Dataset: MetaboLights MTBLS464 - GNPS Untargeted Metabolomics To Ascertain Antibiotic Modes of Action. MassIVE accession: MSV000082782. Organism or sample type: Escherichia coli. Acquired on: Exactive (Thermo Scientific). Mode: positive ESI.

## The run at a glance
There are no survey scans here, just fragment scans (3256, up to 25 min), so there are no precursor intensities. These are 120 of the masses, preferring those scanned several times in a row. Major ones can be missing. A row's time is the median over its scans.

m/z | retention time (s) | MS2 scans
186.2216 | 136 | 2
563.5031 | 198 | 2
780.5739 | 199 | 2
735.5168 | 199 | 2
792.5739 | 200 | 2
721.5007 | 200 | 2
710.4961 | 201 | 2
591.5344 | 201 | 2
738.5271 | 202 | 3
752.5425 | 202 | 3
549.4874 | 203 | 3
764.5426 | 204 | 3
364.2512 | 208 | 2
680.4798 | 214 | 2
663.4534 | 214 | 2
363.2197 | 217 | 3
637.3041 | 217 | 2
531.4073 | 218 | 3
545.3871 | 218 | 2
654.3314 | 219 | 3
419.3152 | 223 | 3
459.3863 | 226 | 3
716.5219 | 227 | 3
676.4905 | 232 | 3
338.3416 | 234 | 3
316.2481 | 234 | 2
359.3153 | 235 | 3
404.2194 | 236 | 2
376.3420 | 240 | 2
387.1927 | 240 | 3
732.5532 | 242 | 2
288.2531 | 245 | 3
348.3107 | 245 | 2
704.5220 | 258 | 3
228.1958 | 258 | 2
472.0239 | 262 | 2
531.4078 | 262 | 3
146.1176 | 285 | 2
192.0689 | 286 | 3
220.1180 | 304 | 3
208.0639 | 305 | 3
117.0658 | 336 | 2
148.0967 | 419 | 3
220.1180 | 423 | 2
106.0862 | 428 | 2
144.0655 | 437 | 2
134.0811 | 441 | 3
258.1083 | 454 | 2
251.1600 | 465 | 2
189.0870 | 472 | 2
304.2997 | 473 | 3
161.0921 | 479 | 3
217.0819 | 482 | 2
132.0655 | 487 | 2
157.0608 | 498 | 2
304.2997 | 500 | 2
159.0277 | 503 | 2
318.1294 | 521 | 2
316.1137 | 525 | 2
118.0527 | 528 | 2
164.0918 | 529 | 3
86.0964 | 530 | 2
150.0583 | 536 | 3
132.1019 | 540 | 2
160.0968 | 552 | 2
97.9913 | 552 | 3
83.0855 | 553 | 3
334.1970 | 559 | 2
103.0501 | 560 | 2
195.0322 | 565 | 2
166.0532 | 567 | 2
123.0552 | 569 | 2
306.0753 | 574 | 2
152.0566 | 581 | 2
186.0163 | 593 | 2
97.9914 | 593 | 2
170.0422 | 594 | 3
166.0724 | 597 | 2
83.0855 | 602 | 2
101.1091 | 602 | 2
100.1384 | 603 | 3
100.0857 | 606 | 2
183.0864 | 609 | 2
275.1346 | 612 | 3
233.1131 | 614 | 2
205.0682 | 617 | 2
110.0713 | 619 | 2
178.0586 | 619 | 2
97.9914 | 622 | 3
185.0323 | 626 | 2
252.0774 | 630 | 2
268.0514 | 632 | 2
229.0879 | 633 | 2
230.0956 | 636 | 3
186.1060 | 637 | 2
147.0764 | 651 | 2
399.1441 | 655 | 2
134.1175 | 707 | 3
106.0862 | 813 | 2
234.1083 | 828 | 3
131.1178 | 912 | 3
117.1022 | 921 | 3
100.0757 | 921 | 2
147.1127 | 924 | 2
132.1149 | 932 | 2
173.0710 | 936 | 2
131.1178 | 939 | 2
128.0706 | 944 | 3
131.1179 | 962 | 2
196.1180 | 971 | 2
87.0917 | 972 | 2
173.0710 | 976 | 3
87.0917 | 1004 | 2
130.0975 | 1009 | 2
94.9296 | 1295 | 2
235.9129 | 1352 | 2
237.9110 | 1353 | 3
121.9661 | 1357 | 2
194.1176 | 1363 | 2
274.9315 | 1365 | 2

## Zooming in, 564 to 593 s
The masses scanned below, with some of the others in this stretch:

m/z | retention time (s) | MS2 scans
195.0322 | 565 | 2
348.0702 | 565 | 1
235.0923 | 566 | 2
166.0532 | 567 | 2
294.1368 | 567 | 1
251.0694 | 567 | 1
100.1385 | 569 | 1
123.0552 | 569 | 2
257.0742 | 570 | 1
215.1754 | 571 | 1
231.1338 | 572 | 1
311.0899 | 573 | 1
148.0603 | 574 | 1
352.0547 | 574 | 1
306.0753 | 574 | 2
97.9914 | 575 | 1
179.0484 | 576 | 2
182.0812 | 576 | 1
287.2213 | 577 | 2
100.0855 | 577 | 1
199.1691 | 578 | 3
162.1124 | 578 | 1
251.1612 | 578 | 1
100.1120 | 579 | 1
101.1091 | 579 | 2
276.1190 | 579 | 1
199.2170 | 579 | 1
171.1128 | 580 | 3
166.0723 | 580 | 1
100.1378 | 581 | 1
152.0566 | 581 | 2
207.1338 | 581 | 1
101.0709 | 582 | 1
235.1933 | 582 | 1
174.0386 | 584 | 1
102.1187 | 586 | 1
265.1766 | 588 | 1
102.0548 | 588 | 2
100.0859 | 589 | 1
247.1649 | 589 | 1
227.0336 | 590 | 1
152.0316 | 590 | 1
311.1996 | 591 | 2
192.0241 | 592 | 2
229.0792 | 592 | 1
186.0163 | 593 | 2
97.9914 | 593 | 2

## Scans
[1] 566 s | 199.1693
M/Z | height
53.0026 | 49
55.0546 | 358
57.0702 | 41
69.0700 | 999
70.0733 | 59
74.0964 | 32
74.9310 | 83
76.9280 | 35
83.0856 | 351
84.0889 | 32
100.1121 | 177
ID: The ion is C12H23O2+.
Peak assignments:
  53.0026 = C3HO+
  55.0546 = C4H7+
  57.0702 = C4H9+
  69.0700 = C5H9+
  83.0856 = C6H11+

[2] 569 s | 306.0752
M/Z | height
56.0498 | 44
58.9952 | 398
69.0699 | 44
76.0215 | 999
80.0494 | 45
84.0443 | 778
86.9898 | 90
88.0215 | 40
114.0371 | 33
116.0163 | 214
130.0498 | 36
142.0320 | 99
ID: Candidate ion formulas, none certain: C10H16N3O6S+, score 0.83. Top candidate: [M+H]+ of C10H15N3O6S. Under C10H16N3O6S+: fragment formulas: 142.0320 C6H8NOS+, 116.0163 C4H6NOS+, 86.9898 C3H3OS+, 84.0443 C4H6NO+, 80.0494 C5H6N+, 76.0215 C2H6NS+, 69.0699 C5H9+, 58.9952 C2H3S+, 56.0498 C3H6N+. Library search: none.

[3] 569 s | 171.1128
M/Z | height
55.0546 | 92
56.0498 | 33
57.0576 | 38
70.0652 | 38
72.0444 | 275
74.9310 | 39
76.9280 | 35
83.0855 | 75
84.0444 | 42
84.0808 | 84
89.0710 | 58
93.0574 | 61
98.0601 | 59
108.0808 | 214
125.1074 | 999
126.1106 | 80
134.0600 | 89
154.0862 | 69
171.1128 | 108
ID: Ion C8H15N2O2+, likely [M+H]+ of C8H14N2O2; structure open. Class: Carboxylic acids and derivatives.
Peak assignments:
  55.0546 = C4H7+
  72.0444 = C3H6NO+ (loss of C5H9NO)
  83.0855 = C6H11+ (loss of C2H4N2O2)
  84.0444 = C4H6NO+ (loss of C4H9NO)
  84.0808 = C5H10N+ (loss of C3H5NO2)
  89.0710 = C3H9N2O+ (loss of C5H6O)
  98.0601 = C5H8NO+ (loss of C3H7NO)
  108.0808 = C7H10N+ (loss of CH5NO2)
  125.1074 = C7H13N2+ (loss of CH2O2)
  154.0862 = C8H12NO2+ (loss of NH3)
  171.1128 = C8H15N2O2+ precursor

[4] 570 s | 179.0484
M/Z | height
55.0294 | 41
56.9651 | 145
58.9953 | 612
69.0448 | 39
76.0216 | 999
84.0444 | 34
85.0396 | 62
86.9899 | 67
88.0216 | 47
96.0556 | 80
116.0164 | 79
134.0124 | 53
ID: Tentative: Cys-gly (C5H10N2O3S, [M+H]+), NC(CS)C(=O)NCC(=O)O, or a close isomer. Belongs to Organic acids and derivatives / Carboxylic acids and derivatives.
Peak assignments:
  58.9953 = C2H3S+
  76.0216 = C2H6NS+
  86.9899 = C3H3OS+ (loss of C2H8N2O2)
  88.0216 = C3H6NS+ (loss of C2H5NO3)
  116.0164 = C4H6NOS+ (loss of CH5NO2)

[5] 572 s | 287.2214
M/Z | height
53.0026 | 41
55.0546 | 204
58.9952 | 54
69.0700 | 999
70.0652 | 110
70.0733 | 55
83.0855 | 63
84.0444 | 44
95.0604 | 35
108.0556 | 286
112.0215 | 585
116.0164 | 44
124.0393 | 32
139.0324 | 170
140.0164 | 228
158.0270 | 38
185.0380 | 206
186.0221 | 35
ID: By mass alone: 108.0556 C5H6N3+, 83.0855 C6H11+, 70.0652 C4H8N+, 69.0700 C5H9+, 55.0546 C4H7+. No formula scored well. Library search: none.

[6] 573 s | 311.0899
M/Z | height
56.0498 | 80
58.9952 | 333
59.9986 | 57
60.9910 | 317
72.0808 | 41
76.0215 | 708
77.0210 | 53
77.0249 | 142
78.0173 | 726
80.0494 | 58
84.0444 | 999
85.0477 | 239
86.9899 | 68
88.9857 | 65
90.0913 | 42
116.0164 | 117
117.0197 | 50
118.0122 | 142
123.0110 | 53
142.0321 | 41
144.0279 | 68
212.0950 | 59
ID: By mass alone: 84.0444 C4H6NO+, 80.0494 C5H6N+, 56.0498 C3H6N+. Possible markers: 84.0444 (glutamate or glutamine fragment). No formula scored well. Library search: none.

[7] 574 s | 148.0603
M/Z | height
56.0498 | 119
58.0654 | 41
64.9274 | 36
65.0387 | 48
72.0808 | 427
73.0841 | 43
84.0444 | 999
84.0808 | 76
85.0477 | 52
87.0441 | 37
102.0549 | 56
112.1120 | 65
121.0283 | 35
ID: [M+H]+ of C5H9NO4; a weak lead is glutamic acid, NC(CCC(=O)O)C(=O)O or something close to it. Class: Carboxylic acids and derivatives.
Possible structures for C5H9NO4 [M+H]+ (probability):
  glutamic acid, NC(CCC(=O)O)C(=O)O: 0.37
  4-amino-4-formyloxybutanoic acid, NC(CCC(=O)O)OC=O: 0.05
  4,5-dihydroxypyrrolidine-2-carboxylic acid, O=C(O)C1CC(O)C(O)N1: 0.03
  not listed: 0.55
Peak assignments:
  56.0498 = C3H6N+ (loss of C2H4O4)
  58.0654 = C3H8N+ (loss of C2H2O4)
  84.0444 = C4H6NO+ (loss of CH2O2 + H2O)
  102.0549 = C4H8NO2+ (loss of CH2O2)

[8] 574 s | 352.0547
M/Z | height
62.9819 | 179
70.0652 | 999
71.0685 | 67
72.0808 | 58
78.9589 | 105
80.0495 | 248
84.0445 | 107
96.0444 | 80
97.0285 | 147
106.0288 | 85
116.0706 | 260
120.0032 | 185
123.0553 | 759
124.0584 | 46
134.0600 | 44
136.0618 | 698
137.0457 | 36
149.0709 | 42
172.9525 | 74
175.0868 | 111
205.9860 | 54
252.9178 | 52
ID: By mass alone: 136.0618 C5H6N5+, 123.0553 C6H7N2O+, 116.0706 C5H10NO2+, 97.0285 C5H5O2+, 96.0444 C5H6NO+, 84.0445 C4H6NO+, 80.0495 C5H6N+, 72.0808 C4H10N+, 70.0652 C4H8N+. Possible markers: 136.0618 (protonated adenine), 70.0652 (proline immonium). No formula scored well. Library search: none.

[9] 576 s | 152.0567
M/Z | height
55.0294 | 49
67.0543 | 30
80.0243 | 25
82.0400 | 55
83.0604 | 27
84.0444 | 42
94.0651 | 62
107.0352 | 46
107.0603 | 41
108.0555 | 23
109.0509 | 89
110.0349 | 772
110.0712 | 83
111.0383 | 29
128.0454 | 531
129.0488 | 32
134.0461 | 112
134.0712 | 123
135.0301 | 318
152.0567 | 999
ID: The ion is C5H6N5O+. Class: Imidazopyrimidines.
Peak assignments:
  55.0294 = C2H3N2+ (loss of C3H3N3O)
  82.0400 = C3H4N3+ (loss of C2H2N2O)
  107.0352 = C4H3N4+ (loss of CH3NO)
  109.0509 = C4H5N4+ (loss of HNCO)
  110.0349 = C4H4N3O+ (loss of CH2N2)
  134.0461 = C5H4N5+ (loss of H2O)
  135.0301 = C5H3N4O+ (loss of NH3)
  152.0567 = C5H6N5O+ precursor

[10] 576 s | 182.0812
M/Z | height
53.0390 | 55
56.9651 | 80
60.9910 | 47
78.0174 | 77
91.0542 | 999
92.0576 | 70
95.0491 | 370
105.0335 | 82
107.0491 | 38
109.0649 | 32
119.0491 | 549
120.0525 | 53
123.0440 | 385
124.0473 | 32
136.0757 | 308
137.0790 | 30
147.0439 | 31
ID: [M+H]+, C9H11NO3, C(N)(Cc1ccc(O)cc1)C(=O)O, Tyrosine [level 2] Isomers are not excluded.
Peak assignments:
  91.0542 = C7H7+ benzyl/tropylium
  95.0491 = C6H7O+ from *c1ccc(O)cc1
  119.0491 = C8H7O+ (loss of CH5NO2)
  123.0440 = C7H7O2+ (loss of C2H5NO)
  136.0757 = C8H10NO+ tyrosine immonium

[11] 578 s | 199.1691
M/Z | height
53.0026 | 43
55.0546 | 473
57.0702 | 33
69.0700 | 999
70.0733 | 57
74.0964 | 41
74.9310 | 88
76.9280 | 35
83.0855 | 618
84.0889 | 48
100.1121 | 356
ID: The ion is C12H23O2+.
Peak assignments:
  53.0026 = C3HO+
  55.0546 = C4H7+
  69.0700 = C5H9+
  83.0855 = C6H11+

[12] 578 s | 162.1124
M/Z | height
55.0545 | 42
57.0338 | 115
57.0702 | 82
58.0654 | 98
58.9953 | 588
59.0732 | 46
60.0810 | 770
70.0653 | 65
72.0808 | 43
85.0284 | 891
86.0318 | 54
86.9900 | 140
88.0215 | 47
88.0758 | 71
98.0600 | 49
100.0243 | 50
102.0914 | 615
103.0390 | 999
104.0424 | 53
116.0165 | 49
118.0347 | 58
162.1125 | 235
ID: The ion is C7H16NO3+.
Peak assignments:
  55.0545 = C4H7+
  57.0338 = C3H5O+
  57.0702 = C4H9+
  58.0654 = C3H8N+
  60.0810 = C3H10N+
  70.0653 = C4H8N+ (loss of C3H8O3)
  72.0808 = C4H10N+ (loss of C3H6O3)
  85.0284 = C4H5O2+
  88.0758 = C4H10NO+ (loss of C3H6O2)
  98.0600 = C5H8NO+
  102.0914 = C5H12NO+ (loss of C2H4O2)
  103.0390 = C4H7O3+ (loss of C3H9N)
  162.1125 = C7H16NO3+ precursor

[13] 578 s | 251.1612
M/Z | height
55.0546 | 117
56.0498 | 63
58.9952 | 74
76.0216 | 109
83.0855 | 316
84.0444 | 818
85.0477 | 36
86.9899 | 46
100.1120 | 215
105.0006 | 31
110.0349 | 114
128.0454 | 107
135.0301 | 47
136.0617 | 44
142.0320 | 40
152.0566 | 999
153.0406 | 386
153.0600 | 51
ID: By mass alone: 110.0349 C4H4N3O+, 100.1120 C6H14N+, 83.0855 C6H11+, 56.0498 C3H6N+, 55.0546 C4H7+. No formula scored well. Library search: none.

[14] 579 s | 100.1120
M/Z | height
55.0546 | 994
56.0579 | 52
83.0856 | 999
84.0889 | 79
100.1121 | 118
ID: The ion is C6H14N+.
Peak assignments:
  55.0546 = C4H7+ (loss of C2H7N)
  83.0856 = C6H11+ (loss of NH3)
  100.1121 = C6H14N+ precursor

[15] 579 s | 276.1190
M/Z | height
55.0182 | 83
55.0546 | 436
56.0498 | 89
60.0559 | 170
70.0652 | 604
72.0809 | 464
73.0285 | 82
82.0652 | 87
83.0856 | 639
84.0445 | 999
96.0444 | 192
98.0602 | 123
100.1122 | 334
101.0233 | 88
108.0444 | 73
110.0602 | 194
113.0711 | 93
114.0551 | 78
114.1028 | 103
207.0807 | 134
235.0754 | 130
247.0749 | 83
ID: Candidate ion formulas, none certain: C10H18N3O6+, score 0.83. Top candidate: [M+H]+ of C10H17N3O6. Under C10H18N3O6+: peaks explained: 114.1028 C5H12N3+, 114.0551 C5H8NO2+, 113.0711 C5H9N2O+, 110.0602 C6H8NO+, 108.0444 C6H6NO+, 101.0233 C4H5O3+, 100.1122 C6H14N+, 98.0602 C5H8NO+, 96.0444 C5H6NO+, 84.0445 C4H6NO+, 83.0856 C6H11+, 82.0652 C5H8N+, 73.0285 C3H5O2+, 72.0809 C4H10N+, 70.0652 C4H8N+, 56.0498 C3H6N+, 55.0546 C4H7+, 55.0182 C3H3O+. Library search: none.

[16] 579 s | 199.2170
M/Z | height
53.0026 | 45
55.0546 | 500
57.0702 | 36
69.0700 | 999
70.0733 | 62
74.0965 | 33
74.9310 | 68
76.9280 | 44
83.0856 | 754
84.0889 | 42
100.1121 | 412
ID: The ion is C12H27N2+.
Possible structures for C6H13N [2M+H]+ (probability):
  Cyclohexylamine, NC1CCCCC1: 0.26
  not listed: 0.74
Peak assignments:
  55.0546 = C4H7+
  69.0700 = C5H9+
  83.0856 = C6H11+
  100.1121 = C6H14N+ (loss of C6H13N)

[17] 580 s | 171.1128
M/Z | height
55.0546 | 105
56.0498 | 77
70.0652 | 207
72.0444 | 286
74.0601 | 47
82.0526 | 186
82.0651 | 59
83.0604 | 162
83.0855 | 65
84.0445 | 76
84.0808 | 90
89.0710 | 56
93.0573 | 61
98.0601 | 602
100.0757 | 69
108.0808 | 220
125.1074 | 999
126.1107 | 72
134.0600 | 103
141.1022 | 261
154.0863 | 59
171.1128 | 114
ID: The ion is C8H15N2O2+.
Peak assignments:
  55.0546 = C4H7+
  56.0498 = C3H6N+
  70.0652 = C4H8N+
  72.0444 = C3H6NO+ (loss of C5H9NO)
  74.0601 = C3H8NO+ (loss of C5H7NO)
  82.0651 = C5H8N+ (loss of C3H7NO2)
  83.0604 = C4H7N2+ (loss of C4H8O2)
  83.0855 = C6H11+ (loss of C2H4N2O2)
  84.0445 = C4H6NO+ (loss of C4H9NO)
  84.0808 = C5H10N+ (loss of C3H5NO2)
  89.0710 = C3H9N2O+ (loss of C5H6O)
  98.0601 = C5H8NO+ (loss of C3H7NO)
  100.0757 = C5H10NO+ (loss of C3H5NO)
  108.0808 = C7H10N+ (loss of CH5NO2)
  125.1074 = C7H13N2+ (loss of CH2O2)
  141.1022 = C7H13N2O+ (loss of CH2O)
  154.0863 = C8H12NO2+ (loss of NH3)
  171.1128 = C8H15N2O2+ precursor

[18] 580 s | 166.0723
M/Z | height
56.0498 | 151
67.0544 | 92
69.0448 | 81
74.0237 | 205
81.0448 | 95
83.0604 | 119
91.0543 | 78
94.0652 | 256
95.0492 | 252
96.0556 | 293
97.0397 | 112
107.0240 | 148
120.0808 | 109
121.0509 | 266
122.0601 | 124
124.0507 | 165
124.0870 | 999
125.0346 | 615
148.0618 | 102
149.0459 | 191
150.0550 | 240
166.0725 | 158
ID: Ion C6H8N5O+, likely [M+H]+ of C6H7N5O; structure open.

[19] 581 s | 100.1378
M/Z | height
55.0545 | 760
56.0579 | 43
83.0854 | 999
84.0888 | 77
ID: No formula scored well. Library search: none.

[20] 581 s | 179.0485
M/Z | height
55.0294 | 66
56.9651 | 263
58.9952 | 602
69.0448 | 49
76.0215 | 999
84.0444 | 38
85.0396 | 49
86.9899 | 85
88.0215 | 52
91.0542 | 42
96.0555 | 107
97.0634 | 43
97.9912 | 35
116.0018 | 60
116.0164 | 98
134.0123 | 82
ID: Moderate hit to Cys-gly, N(CC(=O)O)C(=O)C(N)CS; C5H10N2O3S as [M+H]+. The formula is firmer than the structure.
Peak assignments:
  58.9952 = C2H3S+
  76.0215 = C2H6NS+
  86.9899 = C3H3OS+ (loss of C2H8N2O2)
  88.0215 = C3H6NS+ (loss of C2H5NO3)
  116.0164 = C4H6NOS+ (loss of CH5NO2)

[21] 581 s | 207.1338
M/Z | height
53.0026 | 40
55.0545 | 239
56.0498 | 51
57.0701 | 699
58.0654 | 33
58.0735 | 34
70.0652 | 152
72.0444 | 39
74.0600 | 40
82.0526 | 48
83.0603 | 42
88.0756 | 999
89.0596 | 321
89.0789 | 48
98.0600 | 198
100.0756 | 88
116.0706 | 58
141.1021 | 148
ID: Ion C8H19N2O4+, likely [M+H]+ of C8H18N2O4; structure open.
Possible structures for C8H18N2O4 [M+H]+ (probability):
  [O-][N+]1(CCO)CC[N+]([O-])(CCO)CC1 (in silico): 0.13
  OCCN(C=CN(CO)CO)CCO (in silico): 0.05
  not listed: 0.82
Peak assignments:
  53.0026 = C3HO+
  55.0545 = C4H7+
  56.0498 = C3H6N+
  57.0701 = C4H9+
  70.0652 = C4H8N+
  83.0603 = C4H7N2+
  88.0756 = C4H10NO+
  89.0596 = C4H9O2+
  98.0600 = C5H8NO+
  100.0756 = C5H10NO+
  116.0706 = C5H10NO2+ (loss of C3H9NO2)
  141.1021 = C7H13N2O+

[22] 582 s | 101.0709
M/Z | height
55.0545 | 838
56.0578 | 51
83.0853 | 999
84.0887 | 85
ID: Ion C4H9N2O+, likely [M+H]+ of C4H8N2O; structure open. Some main peaks are unassigned, so the spectrum may be mixed.

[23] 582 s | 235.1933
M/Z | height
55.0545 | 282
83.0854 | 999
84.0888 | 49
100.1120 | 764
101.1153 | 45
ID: By mass alone: 100.1120 C6H14N+. No formula scored well. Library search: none.

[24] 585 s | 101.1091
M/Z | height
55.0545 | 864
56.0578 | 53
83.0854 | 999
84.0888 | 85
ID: By mass alone: 55.0545 C4H7+. No formula scored well. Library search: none.

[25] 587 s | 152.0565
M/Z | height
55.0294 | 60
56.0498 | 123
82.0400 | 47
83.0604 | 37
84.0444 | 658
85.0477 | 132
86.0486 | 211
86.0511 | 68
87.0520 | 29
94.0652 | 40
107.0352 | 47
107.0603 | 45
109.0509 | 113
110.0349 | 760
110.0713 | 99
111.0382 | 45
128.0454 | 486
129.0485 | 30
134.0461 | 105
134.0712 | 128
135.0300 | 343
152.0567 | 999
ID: The ion is C5H6N5O+.
Peak assignments:
  55.0294 = C2H3N2+ (loss of C3H3N3O)
  56.0498 = C3H6N+ (loss of C2N4O)
  82.0400 = C3H4N3+ (loss of C2H2N2O)
  107.0352 = C4H3N4+ (loss of CH3NO)
  109.0509 = C4H5N4+ (loss of HNCO)
  110.0349 = C4H4N3O+ (loss of CH2N2)
  134.0461 = C5H4N5+ (loss of H2O)
  135.0300 = C5H3N4O+ (loss of NH3)
  152.0567 = C5H6N5O+ precursor

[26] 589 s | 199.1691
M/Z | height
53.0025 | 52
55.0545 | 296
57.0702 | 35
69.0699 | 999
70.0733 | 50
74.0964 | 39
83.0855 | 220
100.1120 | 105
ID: The ion is C12H23O2+.
Peak assignments:
  53.0025 = C3HO+
  55.0545 = C4H7+
  69.0699 = C5H9+
  83.0855 = C6H11+

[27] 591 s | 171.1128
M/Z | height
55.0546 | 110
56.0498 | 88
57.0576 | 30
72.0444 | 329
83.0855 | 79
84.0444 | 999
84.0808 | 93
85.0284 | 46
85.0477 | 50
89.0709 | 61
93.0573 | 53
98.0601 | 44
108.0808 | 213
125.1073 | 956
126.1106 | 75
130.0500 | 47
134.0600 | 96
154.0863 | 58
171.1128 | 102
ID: Ion C8H15N2O2+, likely [M+H]+ of C8H14N2O2; structure open.
Possible structures for C8H14N2O2 [M+H]+ (probability):
  2-(2-cyanoethylamino)-3-methylbutanoic acid, CC(C)C(NCCC#N)C(=O)O: 0.07
  CC1=NCCCCC(C(=O)O)N1: 0.06
  not listed: 0.87
Peak assignments:
  55.0546 = C4H7+
  56.0498 = C3H6N+
  72.0444 = C3H6NO+ (loss of C5H9NO)
  83.0855 = C6H11+ (loss of C2H4N2O2)
  84.0444 = C4H6NO+ (loss of C4H9NO)
  84.0808 = C5H10N+ (loss of C3H5NO2)
  85.0284 = C4H5O2+ (loss of C4H10N2)
  89.0709 = C3H9N2O+ (loss of C5H6O)
  98.0601 = C5H8NO+ (loss of C3H7NO)
  108.0808 = C7H10N+ (loss of CH5NO2)
  125.1073 = C7H13N2+ (loss of CH2O2)
  154.0863 = C8H12NO2+ (loss of NH3)
  171.1128 = C8H15N2O2+ precursor

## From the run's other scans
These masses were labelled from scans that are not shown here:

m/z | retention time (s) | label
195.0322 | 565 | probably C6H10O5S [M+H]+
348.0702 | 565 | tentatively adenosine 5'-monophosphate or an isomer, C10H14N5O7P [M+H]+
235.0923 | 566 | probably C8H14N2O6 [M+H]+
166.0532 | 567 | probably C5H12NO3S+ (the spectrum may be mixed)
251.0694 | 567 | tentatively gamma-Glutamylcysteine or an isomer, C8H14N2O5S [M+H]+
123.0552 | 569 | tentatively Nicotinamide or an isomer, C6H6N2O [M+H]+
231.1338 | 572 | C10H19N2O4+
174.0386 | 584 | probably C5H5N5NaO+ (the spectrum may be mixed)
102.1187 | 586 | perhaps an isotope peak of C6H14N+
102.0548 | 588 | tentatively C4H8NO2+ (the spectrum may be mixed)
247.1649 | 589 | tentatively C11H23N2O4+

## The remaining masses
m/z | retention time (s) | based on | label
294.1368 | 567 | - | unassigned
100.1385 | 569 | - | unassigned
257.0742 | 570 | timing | probably [M+Na]+ of the molecule that gives 235.0923 (C8H14N2O6)
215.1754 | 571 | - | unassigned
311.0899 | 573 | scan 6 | unassigned
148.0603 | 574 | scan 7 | tentatively glutamic acid or an isomer, C5H9NO4 [M+H]+
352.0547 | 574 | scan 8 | unassigned
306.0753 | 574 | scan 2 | unassigned
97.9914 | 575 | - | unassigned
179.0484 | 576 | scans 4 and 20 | tentatively Cys-gly or an isomer, C5H10N2O3S [M+H]+
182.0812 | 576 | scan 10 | putatively Tyrosine, C9H11NO3 [M+H]+
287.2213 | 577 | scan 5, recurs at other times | unassigned (perhaps background, or a peak's tail)
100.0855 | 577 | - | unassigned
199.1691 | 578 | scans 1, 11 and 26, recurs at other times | C12H23O2+ (perhaps background, or a peak's tail)
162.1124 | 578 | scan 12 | C7H16NO3+
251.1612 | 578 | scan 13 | unassigned
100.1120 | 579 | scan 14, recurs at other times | C6H14N+ (perhaps background, or a peak's tail)
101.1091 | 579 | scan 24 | unassigned
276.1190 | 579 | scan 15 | unassigned
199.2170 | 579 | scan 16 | C12H27N2+
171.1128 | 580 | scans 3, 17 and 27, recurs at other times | probably C8H14N2O2 [M+H]+ (perhaps background, or a peak's tail)
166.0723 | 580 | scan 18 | probably C6H7N5O [M+H]+
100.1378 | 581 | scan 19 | unassigned
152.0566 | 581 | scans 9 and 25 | C5H6N5O+
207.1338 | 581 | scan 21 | probably C8H18N2O4 [M+H]+
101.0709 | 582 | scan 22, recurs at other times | probably C4H8N2O [M+H]+ (the spectrum may be mixed) (perhaps background, or a peak's tail)
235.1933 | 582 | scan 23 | unassigned
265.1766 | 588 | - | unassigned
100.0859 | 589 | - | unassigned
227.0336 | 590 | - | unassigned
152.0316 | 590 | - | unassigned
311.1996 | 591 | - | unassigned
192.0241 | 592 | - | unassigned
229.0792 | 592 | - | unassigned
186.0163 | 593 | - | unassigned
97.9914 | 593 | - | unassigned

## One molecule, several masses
- At 566 s, 2 masses probably come from one molecule, C8H14N2O6: 235.0923 [M+H]+ and 257.0742 [M+Na]+.